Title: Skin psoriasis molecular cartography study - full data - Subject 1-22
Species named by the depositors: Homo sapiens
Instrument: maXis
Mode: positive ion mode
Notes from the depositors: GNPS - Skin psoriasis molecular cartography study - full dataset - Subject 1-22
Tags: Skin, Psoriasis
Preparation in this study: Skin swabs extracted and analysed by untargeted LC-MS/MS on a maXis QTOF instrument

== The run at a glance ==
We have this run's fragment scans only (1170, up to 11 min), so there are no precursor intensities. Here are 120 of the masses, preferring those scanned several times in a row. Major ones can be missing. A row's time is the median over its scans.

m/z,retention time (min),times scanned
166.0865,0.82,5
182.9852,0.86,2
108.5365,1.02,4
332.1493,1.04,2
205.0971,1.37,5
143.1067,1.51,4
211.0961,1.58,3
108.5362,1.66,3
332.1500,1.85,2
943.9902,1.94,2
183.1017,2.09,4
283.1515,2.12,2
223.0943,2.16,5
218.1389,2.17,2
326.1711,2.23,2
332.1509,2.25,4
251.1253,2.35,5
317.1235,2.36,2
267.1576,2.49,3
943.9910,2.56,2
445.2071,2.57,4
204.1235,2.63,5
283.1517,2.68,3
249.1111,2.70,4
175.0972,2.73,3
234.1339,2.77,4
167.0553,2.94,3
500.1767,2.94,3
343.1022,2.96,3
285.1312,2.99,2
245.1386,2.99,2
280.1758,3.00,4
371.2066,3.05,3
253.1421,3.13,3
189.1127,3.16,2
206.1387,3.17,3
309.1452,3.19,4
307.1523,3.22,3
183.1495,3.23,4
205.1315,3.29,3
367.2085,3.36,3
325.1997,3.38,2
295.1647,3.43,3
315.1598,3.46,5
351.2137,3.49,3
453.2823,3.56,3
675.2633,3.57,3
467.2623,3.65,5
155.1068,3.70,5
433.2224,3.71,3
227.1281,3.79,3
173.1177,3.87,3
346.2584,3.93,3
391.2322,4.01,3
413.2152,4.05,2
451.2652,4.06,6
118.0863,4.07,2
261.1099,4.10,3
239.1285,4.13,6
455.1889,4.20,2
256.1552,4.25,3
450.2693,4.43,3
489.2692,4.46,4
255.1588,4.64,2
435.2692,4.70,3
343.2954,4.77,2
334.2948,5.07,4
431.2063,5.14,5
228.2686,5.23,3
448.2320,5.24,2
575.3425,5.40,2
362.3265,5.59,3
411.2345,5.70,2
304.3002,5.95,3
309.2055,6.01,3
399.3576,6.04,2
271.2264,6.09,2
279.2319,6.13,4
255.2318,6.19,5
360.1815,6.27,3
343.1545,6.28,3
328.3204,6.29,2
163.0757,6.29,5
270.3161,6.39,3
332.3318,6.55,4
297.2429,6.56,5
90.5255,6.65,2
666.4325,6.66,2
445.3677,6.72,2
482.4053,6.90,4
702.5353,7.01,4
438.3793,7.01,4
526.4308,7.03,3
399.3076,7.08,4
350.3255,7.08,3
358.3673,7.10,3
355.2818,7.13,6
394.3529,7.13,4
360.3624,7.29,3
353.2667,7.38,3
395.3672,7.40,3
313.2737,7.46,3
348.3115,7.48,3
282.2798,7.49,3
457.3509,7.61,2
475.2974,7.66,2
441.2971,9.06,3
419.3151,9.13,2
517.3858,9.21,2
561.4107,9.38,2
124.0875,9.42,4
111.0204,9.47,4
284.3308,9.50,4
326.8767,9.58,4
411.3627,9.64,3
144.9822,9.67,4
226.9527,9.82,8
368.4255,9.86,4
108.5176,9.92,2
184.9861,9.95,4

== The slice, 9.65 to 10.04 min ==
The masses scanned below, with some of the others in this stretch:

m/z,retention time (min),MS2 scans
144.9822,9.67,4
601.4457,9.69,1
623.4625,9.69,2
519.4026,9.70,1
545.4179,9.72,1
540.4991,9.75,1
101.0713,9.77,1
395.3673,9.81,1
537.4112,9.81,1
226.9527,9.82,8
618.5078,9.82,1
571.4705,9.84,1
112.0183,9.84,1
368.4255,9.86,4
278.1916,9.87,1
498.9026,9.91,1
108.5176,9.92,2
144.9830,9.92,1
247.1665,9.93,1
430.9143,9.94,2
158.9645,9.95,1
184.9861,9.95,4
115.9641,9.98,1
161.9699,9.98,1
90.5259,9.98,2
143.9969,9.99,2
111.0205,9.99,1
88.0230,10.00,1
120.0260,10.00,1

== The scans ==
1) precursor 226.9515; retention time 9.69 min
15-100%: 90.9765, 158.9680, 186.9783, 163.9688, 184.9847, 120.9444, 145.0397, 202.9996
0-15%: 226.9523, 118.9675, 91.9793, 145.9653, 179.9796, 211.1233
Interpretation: Likely salt cluster ion. A better scan would help confirm this.

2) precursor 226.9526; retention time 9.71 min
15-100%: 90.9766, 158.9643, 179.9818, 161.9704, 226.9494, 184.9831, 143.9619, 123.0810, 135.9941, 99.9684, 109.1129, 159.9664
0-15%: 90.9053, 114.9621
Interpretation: Likely salt cluster ion. A better scan would help confirm this.

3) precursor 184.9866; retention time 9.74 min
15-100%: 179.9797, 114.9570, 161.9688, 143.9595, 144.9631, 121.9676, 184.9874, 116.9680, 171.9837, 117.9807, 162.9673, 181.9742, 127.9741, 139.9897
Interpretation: Likely inorganic or metal-containing ion. A better scan would help confirm this.

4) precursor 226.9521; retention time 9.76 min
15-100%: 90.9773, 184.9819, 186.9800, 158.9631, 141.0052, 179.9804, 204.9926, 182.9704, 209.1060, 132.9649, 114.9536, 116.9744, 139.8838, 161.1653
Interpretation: Likely salt cluster ion. A better scan would help confirm this.

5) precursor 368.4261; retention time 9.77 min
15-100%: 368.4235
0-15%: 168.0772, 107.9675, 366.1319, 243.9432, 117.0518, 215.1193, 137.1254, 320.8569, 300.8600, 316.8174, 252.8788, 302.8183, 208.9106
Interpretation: Tentative composition C25H54N+. A better scan would help confirm this.

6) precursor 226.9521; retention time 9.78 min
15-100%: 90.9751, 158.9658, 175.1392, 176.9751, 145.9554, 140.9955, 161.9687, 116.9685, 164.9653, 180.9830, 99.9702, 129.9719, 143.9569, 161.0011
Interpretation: Likely salt cluster ion. A better scan would help confirm this.

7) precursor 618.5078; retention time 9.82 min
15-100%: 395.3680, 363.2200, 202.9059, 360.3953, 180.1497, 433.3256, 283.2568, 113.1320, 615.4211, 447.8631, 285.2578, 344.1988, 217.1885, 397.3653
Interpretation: Tentative composition C38H68NO5+. Much of the strong signal is not assigned to this ion.

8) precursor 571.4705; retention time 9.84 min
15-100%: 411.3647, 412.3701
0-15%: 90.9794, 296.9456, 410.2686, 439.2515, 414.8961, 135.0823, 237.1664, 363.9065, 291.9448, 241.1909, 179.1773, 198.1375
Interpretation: Tentative composition C37H63O4+.
Fragment ions:
  411.3647 C29H47O+ (C8H16O3 lost)

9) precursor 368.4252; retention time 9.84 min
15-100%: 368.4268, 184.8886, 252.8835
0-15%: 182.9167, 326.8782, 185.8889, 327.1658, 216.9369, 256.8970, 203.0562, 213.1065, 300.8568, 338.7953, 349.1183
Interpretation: Tentative composition C25H54N+. A better scan would help confirm this.

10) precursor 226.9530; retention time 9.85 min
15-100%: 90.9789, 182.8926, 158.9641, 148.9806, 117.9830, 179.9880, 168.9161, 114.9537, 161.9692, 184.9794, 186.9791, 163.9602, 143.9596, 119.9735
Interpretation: Likely salt cluster ion. A better scan would help confirm this.

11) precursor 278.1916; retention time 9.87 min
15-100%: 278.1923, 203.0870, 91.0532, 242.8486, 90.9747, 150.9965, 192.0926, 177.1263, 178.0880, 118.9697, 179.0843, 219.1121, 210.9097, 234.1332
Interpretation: Tentative composition C20H24N+. A better scan would help confirm this.

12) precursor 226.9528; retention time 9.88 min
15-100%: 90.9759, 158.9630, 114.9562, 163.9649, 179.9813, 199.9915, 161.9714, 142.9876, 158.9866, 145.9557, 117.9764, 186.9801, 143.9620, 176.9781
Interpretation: Likely salt cluster ion. A better scan would help confirm this.

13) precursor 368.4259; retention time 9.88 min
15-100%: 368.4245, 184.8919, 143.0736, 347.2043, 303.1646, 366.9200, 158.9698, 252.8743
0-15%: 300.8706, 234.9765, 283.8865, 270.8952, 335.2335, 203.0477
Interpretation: Tentative composition C25H54N+. A better scan would help confirm this. Much of the strong signal is not assigned to this ion.

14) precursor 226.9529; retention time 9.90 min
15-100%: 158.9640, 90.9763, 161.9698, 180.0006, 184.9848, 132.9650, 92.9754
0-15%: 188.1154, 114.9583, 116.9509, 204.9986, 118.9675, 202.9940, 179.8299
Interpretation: Likely salt cluster ion. A better scan would help confirm this.

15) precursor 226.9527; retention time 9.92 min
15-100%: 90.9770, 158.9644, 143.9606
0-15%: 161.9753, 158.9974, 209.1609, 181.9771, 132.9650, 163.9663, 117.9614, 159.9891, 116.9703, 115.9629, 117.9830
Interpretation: Likely salt cluster ion. A better scan would help confirm this.

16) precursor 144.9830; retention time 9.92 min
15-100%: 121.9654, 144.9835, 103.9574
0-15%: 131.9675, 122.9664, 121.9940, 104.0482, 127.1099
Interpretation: Tentative composition C5H2N2NaS+. A better scan would help confirm this. Much of the strong signal is not assigned to this ion.

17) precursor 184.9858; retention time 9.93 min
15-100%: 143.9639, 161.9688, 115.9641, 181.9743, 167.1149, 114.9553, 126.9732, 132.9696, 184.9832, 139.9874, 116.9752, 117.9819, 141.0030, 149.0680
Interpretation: Likely inorganic or metal-containing ion. A better scan would help confirm this.

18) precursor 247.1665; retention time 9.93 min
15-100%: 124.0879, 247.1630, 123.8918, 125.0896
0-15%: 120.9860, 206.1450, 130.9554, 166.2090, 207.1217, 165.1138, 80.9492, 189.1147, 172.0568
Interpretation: The ion is C12H19N6+. A better scan would help confirm this.
Fragment ions:
  189.1147 C10H13N4+ (C2H6N2 lost)
  165.1138 C8H13N4+ (C4H6N2 lost)
  124.0879 C6H10N3+ (C6H9N3 lost)

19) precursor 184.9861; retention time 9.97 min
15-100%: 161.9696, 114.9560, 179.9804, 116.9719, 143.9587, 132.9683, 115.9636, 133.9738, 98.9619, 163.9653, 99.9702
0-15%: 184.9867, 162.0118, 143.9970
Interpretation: Likely inorganic or metal-containing ion.

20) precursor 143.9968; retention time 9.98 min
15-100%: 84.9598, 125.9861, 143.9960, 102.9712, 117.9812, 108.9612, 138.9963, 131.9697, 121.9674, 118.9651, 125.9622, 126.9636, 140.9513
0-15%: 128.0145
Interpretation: Likely inorganic or metal-containing ion.

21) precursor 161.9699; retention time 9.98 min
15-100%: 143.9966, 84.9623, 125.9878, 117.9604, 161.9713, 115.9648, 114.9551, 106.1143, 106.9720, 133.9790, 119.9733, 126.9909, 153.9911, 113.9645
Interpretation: Likely inorganic or metal-containing ion. A better scan would help confirm this.

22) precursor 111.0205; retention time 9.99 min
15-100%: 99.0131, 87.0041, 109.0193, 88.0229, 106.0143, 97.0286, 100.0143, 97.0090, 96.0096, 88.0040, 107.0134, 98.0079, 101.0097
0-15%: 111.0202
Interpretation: Tentative composition C2H8O3P+. A better scan would help confirm this. Much of the strong signal is not assigned to this ion.

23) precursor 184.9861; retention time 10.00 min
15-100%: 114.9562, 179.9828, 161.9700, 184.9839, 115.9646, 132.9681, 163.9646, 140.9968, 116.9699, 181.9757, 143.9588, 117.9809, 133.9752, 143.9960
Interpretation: Likely inorganic or metal-containing ion. A better scan would help confirm this.

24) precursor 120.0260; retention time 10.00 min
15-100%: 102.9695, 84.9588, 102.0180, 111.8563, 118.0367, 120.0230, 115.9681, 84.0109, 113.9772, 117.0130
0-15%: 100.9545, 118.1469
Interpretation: Likely inorganic or metal-containing ion.

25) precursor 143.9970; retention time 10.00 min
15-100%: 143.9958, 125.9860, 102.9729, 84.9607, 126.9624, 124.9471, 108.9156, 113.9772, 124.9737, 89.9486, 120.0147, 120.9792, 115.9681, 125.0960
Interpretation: Likely inorganic or metal-containing ion. A better scan would help confirm this.

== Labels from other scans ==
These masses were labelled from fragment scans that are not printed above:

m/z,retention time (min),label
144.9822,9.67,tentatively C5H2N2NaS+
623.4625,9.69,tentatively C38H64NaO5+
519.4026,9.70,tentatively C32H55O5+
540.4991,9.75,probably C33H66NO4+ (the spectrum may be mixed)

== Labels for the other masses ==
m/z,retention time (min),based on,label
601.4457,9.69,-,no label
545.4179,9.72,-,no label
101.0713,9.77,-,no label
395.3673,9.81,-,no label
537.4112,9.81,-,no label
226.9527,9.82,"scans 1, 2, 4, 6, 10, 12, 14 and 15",probably a salt cluster ion
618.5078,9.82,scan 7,tentatively C38H68NO5+ (the spectrum may be mixed)
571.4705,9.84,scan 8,tentatively C37H63O4+
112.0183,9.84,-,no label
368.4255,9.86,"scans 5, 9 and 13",tentatively C25H54N+
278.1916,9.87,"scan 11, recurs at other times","tentatively C20H24N+ (perhaps background, or a peak's tail)"
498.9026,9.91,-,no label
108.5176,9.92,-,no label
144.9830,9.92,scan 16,tentatively C5H2N2NaS+ (the spectrum may be mixed)
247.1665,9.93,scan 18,probably C12H19N6+
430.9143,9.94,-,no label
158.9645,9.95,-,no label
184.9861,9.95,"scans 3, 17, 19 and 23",probably an inorganic or metal-containing ion
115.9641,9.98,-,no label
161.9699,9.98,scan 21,probably an inorganic or metal-containing ion
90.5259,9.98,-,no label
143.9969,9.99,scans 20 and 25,probably an inorganic or metal-containing ion
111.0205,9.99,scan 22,tentatively C2H8O3P+ (the spectrum may be mixed)
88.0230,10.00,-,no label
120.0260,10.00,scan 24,probably an inorganic or metal-containing ion